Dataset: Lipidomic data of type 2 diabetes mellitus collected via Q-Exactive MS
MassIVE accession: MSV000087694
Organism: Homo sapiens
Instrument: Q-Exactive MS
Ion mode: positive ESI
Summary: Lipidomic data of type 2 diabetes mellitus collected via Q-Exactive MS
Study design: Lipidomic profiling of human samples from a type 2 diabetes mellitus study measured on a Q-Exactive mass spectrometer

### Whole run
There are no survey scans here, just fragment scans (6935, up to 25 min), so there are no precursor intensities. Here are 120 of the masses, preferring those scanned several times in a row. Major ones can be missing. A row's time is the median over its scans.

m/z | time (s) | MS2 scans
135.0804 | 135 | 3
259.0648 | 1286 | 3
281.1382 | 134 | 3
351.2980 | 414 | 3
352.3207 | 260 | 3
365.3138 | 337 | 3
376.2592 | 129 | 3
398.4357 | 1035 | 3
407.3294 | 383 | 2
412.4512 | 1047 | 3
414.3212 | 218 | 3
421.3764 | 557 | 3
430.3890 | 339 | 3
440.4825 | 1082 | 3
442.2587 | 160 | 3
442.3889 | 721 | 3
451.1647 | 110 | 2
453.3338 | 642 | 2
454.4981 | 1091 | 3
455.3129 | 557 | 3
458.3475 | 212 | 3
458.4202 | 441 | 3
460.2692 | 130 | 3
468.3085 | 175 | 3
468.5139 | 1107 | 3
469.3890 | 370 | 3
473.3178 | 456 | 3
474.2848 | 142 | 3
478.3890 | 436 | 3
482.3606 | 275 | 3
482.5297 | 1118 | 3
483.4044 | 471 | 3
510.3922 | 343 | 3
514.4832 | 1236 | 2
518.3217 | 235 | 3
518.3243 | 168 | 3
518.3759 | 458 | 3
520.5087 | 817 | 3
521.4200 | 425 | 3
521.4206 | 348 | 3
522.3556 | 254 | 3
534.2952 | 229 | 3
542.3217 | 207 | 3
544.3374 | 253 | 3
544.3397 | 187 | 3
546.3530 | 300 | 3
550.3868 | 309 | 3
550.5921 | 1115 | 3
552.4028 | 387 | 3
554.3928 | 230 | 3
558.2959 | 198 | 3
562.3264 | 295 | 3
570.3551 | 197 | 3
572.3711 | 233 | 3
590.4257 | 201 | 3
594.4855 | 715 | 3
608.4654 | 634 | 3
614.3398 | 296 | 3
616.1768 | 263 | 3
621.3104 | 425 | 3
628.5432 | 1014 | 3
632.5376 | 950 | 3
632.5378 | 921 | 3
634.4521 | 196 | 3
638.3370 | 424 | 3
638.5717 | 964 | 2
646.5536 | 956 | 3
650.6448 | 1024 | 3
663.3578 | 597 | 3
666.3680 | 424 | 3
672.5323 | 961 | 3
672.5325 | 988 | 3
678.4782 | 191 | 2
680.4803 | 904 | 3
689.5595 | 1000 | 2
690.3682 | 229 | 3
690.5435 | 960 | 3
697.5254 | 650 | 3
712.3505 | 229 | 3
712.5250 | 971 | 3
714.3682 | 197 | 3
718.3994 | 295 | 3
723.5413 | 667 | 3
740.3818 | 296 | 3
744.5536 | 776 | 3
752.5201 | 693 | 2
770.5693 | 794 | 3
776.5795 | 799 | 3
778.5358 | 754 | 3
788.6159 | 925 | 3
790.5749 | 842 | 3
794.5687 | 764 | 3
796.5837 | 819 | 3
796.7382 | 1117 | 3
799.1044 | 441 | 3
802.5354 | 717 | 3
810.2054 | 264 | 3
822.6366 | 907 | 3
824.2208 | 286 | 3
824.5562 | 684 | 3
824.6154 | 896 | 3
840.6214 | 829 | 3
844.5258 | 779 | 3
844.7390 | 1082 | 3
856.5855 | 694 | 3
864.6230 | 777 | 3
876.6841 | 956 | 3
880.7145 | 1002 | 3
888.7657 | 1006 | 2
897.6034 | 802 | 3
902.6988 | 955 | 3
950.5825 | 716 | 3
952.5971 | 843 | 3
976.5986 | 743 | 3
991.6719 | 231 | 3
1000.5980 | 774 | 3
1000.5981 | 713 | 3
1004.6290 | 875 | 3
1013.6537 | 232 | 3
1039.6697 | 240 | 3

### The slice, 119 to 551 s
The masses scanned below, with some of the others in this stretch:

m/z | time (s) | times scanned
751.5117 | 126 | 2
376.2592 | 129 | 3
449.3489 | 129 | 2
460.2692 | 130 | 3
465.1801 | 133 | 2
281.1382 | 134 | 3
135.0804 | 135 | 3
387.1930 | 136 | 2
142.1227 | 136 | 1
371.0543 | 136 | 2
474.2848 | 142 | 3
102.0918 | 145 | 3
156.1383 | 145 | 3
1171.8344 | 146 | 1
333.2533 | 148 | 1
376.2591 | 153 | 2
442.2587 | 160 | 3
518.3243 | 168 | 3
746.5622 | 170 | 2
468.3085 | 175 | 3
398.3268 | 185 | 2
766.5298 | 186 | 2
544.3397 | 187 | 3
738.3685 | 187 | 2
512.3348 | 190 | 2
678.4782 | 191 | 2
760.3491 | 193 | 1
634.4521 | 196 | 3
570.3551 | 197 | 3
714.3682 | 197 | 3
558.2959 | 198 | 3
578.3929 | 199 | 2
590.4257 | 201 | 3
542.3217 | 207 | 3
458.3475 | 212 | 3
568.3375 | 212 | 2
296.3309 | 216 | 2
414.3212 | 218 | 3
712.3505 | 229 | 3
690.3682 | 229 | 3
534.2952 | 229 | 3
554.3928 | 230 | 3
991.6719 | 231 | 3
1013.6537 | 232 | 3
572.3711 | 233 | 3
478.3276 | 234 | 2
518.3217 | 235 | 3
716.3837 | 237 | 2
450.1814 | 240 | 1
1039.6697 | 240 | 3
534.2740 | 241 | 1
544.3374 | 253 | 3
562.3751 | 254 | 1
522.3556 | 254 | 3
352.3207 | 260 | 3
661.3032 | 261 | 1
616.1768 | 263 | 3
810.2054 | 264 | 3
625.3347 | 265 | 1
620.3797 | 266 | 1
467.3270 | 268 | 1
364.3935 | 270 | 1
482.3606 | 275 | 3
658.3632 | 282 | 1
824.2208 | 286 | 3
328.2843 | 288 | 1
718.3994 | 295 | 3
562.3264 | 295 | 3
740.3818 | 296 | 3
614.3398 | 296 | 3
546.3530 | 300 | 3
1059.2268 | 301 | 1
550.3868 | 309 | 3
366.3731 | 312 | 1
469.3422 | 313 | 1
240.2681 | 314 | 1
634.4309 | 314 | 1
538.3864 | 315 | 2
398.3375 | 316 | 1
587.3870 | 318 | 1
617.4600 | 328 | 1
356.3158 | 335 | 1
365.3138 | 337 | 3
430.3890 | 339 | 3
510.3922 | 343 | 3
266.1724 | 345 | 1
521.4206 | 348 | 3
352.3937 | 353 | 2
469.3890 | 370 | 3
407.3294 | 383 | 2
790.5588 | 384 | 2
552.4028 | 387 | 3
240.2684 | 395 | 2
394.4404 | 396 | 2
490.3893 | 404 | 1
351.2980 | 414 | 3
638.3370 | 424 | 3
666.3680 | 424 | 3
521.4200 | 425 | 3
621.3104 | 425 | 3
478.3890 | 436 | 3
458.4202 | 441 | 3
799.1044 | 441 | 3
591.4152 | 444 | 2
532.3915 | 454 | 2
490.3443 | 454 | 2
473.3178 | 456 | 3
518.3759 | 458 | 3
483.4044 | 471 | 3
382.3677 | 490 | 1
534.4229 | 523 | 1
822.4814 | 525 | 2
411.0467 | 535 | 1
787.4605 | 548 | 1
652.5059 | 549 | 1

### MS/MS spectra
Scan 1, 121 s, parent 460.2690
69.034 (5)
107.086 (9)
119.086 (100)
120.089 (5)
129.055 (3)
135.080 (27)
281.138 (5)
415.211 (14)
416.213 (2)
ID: Low-mass fragments fit 135.080 C9H11O+, 119.086 C9H11+, 107.086 C8H11+.

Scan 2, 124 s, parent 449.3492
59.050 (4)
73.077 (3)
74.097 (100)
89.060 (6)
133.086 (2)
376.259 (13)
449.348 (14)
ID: Low-mass fragments fit 89.060 C4H9O2+, 74.097 C4H12N+. Tentative formulas, best first: C25H45N4O3+, score 0.13.

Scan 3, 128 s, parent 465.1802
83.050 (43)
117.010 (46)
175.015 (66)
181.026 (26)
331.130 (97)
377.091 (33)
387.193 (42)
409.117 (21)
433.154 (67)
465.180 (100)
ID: Best ion formula, uncertain: C20H35O8P2+. Another ion of the same compound would help confirm this.

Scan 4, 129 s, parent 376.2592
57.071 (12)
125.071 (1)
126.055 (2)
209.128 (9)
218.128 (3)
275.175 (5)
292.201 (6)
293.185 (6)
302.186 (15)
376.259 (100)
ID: Composition C21H34N3O3+; not identified further.

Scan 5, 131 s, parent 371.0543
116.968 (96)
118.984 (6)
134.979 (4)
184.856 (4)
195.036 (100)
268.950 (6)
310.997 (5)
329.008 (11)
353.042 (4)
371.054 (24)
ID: Reads as metal adduct ion.

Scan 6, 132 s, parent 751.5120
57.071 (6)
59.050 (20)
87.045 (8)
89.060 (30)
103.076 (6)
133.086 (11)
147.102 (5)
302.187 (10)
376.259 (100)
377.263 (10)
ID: Best ion formula, uncertain: C42H67N6O6+. A better scan would help confirm this.

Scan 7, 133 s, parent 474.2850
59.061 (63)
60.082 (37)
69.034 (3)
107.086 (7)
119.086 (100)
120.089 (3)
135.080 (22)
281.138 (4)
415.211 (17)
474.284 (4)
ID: Low-mass fragments fit 135.080 C9H11O+, 119.086 C9H11+, 107.086 C8H11+.

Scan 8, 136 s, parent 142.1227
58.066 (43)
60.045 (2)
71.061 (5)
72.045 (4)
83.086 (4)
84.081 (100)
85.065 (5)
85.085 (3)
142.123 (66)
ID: C8H16NO+; most likely C8H15NO as [M+H]+. No structure assigned.

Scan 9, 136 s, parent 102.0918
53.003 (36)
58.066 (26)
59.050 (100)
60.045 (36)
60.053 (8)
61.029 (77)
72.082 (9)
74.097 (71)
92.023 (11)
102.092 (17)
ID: Precursor loses CO to 74.097, C3H6 to 60.045. Best ion formula, uncertain: C5H12NO+.

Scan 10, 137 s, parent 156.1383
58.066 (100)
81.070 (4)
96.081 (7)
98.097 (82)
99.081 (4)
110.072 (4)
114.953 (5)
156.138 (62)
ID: Tentatively Triacetonamine, CC1(C)CC(=O)CC(C)(C)N1 (C9H17NO, [M+H]+).
Structure candidates for C9H17NO [M+H]+, most likely first: Triacetonamine, CC1(C)CC(=O)CC(C)(C)N1 66% | something else 34%

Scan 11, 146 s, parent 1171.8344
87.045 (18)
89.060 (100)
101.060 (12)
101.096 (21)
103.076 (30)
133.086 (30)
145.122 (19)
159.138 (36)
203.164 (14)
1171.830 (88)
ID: Low-mass fragments fit 145.122 C8H17O2+, 133.086 C6H13O3+, 103.076 C5H11O2+, 101.096 C6H13O+, 89.060 C4H9O2+. Often a marker: 133.086 (polyethylene glycol unit), 89.060 (polyethylene glycol unit); isomers are possible.

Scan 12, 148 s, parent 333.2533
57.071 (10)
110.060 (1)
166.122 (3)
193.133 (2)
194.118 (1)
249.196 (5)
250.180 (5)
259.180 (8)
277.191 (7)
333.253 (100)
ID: Precursor loses C4H8 to 277.191. C20H33N2O2+; most likely C20H32N2O2 as [M+H]+. No structure assigned.

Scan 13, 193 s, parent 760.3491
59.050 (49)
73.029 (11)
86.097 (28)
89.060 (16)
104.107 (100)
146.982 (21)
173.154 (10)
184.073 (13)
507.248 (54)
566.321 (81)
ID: Low-mass fragments fit 173.154 C10H21O2+, 104.107 C5H14NO+, 89.060 C4H9O2+, 86.097 C5H12N+, 73.029 C3H5O2+. Often a marker: 104.107 (choline), 89.060 (polyethylene glycol unit); isomers are possible.

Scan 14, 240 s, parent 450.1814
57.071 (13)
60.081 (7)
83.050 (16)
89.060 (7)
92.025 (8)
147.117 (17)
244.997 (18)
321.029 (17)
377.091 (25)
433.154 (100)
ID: Low-mass fragments fit 92.025 C4H2N3+, 89.060 C4H9O2+, 83.050 C5H7O+.

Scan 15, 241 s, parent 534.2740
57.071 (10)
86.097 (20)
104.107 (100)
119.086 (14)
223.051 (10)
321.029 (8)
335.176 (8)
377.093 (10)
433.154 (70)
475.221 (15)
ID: Low-mass fragments fit 119.086 C9H11+, 104.107 C5H14NO+, 86.097 C5H12N+. Often a marker: 104.107 (choline); isomers are possible.

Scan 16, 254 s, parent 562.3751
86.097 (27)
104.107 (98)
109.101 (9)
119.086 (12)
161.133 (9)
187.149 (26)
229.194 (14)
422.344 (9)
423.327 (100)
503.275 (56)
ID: Best ion formula, uncertain: C32H52NO7+. A better scan would help confirm this.

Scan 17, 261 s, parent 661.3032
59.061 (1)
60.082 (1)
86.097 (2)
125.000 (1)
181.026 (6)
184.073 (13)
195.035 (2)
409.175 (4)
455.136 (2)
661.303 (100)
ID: Level 4: C23H49F3N4O12P+.

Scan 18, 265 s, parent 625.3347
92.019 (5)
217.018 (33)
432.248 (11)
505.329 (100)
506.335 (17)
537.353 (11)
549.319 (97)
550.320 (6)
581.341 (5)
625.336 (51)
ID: C34H50NaO9+; most likely C34H50O9 as [M+Na]+. No structure assigned.

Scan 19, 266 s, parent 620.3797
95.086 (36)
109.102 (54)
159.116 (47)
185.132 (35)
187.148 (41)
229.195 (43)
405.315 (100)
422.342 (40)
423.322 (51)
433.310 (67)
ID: Comes out with scan 18, and the two masses fit one molecule, C34H50O9, as [M+Na]+ there and [M+NH4]+ here. That would make the ion C34H54NO9+.

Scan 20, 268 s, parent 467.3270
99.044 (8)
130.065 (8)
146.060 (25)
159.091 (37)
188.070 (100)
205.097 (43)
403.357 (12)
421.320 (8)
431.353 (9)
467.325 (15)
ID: C29H43N2O3+; most likely C29H42N2O3 as [M+H]+. No structure assigned.

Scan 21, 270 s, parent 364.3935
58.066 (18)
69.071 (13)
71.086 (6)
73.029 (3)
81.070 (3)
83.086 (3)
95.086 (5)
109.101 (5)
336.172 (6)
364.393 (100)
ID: Composition C25H50N+; not identified further. Another ion of the same compound would help confirm this.

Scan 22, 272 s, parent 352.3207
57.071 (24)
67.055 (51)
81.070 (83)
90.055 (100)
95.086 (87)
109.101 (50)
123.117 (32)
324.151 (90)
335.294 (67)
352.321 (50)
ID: Composition C22H42NO2+; not identified further.

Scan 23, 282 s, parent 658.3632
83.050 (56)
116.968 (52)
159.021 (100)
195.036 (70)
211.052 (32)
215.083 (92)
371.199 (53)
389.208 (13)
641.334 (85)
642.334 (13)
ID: C33H58NO8P2+; most likely C33H54O8P2 as [M+NH4]+. No structure assigned. Class: Benzene and substituted derivatives.
Structure candidates for C33H54O8P2 [M+NH4]+, most likely first: CC(C)(C)c1ccc(OP(O)OCC(CO)(CO)COP(O)Oc2ccc(C(C)(C)C)cc2C(C)(C)C)c(C(C)(C)C)c1 48% | something else 52%

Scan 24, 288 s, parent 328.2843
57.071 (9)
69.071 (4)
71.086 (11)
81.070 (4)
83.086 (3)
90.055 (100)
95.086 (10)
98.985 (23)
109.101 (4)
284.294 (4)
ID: [M+H]+ of C19H37NO3; a weak lead is Ala-C16:0, CCCCCCCCCCCCCCCC(=O)NC(C)C(=O)O or something close to it.

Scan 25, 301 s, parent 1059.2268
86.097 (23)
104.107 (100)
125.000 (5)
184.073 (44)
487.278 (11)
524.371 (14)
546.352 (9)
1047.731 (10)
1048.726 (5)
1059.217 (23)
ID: Low-mass fragments fit 104.107 C5H14NO+, 86.097 C5H12N+. Often a marker: 104.107 (choline); isomers are possible.

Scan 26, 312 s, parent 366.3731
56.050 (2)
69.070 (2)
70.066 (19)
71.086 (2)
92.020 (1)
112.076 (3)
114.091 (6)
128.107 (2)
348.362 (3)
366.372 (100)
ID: Composition C24H48NO+; not identified further.

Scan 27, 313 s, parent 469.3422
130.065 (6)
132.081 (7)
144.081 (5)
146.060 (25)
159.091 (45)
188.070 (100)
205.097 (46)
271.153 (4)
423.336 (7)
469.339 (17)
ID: C29H45N2O3+; most likely C29H44N2O3 as [M+H]+. No structure assigned.

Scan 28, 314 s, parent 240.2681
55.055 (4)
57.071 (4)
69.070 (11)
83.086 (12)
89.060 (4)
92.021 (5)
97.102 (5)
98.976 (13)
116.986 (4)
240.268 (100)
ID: Composition C16H34N+; not identified further.

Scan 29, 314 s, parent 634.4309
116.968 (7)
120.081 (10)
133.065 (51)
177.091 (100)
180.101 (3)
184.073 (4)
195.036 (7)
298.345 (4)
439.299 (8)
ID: Low-mass fragments fit 133.065 C9H9O+, 120.081 C8H10N+.

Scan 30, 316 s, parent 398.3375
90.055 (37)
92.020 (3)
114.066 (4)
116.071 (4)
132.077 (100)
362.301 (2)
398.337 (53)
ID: C22H44N3O3+; most likely C22H43N3O3 as [M+H]+. No structure assigned. Class: Carboxylic acids and derivatives.
Structure candidates for C22H43N3O3 [M+H]+, most likely first: 2-[methyl-(N-octadecanoylcarbamimidoyl)amino]acetic acid, CCCCCCCCCCCCCCCCCC(=O)NC(=N)N(C)CC(=O)O 10% | something else 90%

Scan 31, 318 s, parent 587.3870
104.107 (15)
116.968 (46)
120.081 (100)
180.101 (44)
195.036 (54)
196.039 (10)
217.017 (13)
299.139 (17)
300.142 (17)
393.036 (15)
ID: Low-mass fragments fit 120.081 C8H10N+, 104.107 C5H14NO+. Often a marker: 120.081 (phenylalanine immonium), 104.107 (choline); isomers are possible.

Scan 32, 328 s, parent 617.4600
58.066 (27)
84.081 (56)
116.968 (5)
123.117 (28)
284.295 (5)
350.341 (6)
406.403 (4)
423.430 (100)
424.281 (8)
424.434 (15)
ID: Low-mass fragments fit 123.117 C9H15+, 84.081 C5H10N+. Often a marker: 84.081 (lysine or pipecolate immonium); isomers are possible.

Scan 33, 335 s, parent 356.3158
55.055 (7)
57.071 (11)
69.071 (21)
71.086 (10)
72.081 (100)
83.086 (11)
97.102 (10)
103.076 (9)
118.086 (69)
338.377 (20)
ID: C21H42NO3+; most likely C21H41NO3 as [M+H]+. No structure assigned. Class: Carboxylic acids and derivatives.

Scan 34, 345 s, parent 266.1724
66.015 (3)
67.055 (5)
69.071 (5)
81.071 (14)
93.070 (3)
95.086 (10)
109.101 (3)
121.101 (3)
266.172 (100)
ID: Best ion formula, uncertain: C13H25NNaO3+. Another ion of the same compound would help confirm this.

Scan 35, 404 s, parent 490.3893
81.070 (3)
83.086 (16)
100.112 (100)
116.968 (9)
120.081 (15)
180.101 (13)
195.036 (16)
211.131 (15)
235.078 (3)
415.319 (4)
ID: C30H52NO4+; most likely C30H51NO4 as [M+H]+. No structure assigned. A better scan would help confirm this.

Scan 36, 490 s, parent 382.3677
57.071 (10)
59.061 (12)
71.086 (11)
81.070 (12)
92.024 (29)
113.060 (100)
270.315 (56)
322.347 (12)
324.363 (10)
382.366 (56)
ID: Precursor loses C2H4O2 to 322.347. Low-mass fragments fit 113.060 C6H9O2+, 81.070 C6H9+, 59.061 C2H7N2+, 57.071 C4H9+.

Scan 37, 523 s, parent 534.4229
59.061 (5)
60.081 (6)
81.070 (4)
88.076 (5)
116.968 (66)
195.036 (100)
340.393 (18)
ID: Low-mass fragments fit 88.076 C4H10NO+, 60.081 C3H10N+.

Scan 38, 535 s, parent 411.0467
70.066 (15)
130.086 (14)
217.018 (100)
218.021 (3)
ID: Low-mass fragments fit 70.066 C4H8N+. Often a marker: 70.066 (proline immonium); isomers are possible. Tentative formulas, best first: C17H11ClF3N4O3+, score 0.10.

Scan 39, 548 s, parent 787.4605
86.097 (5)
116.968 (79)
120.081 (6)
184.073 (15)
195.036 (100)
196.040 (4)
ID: Low-mass fragments fit 120.081 C8H10N+, 86.097 C5H12N+.

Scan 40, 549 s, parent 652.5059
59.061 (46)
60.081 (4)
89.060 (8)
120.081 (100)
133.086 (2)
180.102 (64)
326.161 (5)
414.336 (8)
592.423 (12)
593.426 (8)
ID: Best ion formula, uncertain: C40H66N3O4+.

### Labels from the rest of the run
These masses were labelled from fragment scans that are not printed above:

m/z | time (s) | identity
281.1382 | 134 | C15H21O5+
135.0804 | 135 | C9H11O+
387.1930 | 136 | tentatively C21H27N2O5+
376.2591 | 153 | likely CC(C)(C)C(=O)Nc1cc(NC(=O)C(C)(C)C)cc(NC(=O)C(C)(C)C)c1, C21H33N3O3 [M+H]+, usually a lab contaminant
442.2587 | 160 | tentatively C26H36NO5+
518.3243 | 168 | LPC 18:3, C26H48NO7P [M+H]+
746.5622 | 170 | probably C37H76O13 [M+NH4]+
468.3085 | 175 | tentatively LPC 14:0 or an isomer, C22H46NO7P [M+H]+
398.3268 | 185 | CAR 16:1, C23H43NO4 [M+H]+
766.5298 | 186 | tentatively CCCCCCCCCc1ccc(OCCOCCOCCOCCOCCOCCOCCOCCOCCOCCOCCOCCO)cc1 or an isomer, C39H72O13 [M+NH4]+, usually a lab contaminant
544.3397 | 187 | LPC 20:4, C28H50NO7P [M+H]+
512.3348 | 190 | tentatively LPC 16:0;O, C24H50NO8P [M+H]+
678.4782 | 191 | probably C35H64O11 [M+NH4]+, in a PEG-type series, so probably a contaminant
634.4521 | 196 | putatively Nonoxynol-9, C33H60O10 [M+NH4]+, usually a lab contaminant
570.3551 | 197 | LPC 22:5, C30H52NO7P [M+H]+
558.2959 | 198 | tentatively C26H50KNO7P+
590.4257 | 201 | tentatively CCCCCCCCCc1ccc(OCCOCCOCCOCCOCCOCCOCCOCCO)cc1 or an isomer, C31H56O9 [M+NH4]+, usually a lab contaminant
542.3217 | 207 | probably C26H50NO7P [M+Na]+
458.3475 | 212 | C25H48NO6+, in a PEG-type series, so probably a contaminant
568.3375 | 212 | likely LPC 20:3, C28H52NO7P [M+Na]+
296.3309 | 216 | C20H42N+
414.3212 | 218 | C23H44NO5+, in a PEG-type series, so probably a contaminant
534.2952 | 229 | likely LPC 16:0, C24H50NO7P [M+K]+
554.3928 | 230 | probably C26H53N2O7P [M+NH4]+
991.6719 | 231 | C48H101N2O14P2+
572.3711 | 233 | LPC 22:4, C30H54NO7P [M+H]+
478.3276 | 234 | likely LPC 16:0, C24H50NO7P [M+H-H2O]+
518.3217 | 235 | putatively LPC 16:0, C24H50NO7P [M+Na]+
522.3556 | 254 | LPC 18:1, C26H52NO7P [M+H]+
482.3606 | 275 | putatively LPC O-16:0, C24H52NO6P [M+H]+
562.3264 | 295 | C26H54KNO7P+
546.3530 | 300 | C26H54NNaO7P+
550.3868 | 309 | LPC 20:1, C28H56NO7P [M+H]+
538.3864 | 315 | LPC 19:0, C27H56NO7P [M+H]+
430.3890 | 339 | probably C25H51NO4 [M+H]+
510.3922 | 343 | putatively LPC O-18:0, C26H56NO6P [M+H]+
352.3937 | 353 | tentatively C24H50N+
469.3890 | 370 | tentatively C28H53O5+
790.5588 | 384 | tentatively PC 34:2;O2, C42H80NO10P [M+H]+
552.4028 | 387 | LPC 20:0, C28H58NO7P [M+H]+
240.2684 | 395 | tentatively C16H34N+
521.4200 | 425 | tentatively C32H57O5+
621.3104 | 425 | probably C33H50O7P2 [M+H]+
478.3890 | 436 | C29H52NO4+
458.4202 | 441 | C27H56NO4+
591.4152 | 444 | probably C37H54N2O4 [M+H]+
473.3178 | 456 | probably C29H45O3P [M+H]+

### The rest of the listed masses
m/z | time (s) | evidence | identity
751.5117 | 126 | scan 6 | tentatively C42H67N6O6+
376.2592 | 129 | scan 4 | probably C21H34N3O3+
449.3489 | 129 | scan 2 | unlabelled
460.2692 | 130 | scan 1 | unlabelled
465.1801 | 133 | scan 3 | tentatively C20H35O8P2+
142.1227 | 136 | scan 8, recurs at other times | probably C8H15NO [M+H]+ (perhaps background, or a peak's tail)
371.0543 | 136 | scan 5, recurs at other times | probably a metal adduct ion (perhaps background, or a peak's tail)
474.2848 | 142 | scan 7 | unlabelled
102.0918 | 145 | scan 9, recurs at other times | tentatively C5H12NO+ (perhaps background, or a peak's tail)
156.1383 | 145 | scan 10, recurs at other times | tentatively Triacetonamine, C9H17NO [M+H]+, usually a lab contaminant (perhaps background, or a peak's tail)
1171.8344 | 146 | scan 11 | unlabelled
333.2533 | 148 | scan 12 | probably C20H32N2O2 [M+H]+
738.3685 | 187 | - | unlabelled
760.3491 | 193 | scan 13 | unlabelled
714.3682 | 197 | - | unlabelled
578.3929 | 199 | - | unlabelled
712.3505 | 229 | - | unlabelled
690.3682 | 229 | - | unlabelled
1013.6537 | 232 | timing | probably [2M+Na]+ of the molecule that gives 518.3217 (putatively LPC 16:0)
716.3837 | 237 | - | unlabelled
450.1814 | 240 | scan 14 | unlabelled
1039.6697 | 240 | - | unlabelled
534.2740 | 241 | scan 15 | unlabelled
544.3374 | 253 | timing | probably [M+Na]+ of the molecule that gives 522.3556 (LPC 18:1)
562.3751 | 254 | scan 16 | tentatively C32H52NO7+
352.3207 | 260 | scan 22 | C22H42NO2+
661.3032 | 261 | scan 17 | C23H49F3N4O12P+
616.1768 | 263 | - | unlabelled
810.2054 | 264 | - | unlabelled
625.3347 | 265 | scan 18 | probably C34H50O9 [M+Na]+
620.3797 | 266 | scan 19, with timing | probably [M+NH4]+ of the molecule that gives 625.3347 (C34H50O9)
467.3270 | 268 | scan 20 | probably C29H42N2O3 [M+H]+
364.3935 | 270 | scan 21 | probably C25H50N+
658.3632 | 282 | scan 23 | probably C33H54O8P2 [M+NH4]+
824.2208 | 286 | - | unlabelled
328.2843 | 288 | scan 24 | tentatively Ala-C16:0 or an isomer, C19H37NO3 [M+H]+
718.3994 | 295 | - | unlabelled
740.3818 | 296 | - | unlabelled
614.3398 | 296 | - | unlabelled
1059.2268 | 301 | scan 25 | unlabelled
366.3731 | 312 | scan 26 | C24H48NO+
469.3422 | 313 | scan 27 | probably C29H44N2O3 [M+H]+
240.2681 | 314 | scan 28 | probably C16H34N+
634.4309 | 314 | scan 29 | unlabelled
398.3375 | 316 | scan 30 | probably C22H43N3O3 [M+H]+
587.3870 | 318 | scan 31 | unlabelled
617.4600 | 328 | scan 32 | unlabelled
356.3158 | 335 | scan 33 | probably C21H41NO3 [M+H]+
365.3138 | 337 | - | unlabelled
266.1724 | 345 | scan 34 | tentatively C13H25NNaO3+
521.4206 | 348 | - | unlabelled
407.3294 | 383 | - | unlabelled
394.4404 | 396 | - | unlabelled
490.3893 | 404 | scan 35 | probably C30H51NO4 [M+H]+
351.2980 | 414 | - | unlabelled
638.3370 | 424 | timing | probably [M+NH4]+ of the molecule that gives 621.3104 (C33H50O7P2)
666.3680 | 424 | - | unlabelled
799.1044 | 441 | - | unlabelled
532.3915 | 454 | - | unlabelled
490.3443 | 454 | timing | probably [M+NH4]+ of the molecule that gives 473.3178 (C29H45O3P)
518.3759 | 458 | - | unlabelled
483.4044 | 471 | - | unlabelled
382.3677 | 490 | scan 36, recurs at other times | unlabelled (perhaps background, or a peak's tail)
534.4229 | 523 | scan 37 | unlabelled
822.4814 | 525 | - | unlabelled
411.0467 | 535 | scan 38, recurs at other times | unlabelled (perhaps background, or a peak's tail)
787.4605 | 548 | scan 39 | unlabelled
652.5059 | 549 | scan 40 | tentatively C40H66N3O4+

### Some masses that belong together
- At 235 s, 2 masses probably come from one molecule, putatively LPC 16:0 (C24H50NO7P): 518.3217 [M+Na]+ and 1013.6537 [2M+Na]+.
- At 254 s, 2 masses probably come from one molecule, LPC 18:1 (C26H52NO7P): 522.3556 [M+H]+ and 544.3374 [M+Na]+.
- At 265 s, 2 masses probably come from one molecule, C34H50O9: 625.3347 [M+Na]+ and 620.3797 [M+NH4]+.
- At 425 s, 2 masses probably come from one molecule, C33H50O7P2: 621.3104 [M+H]+ and 638.3370 [M+NH4]+.
- At 456 s, 2 masses probably come from one molecule, C29H45O3P: 473.3178 [M+H]+ and 490.3443 [M+NH4]+.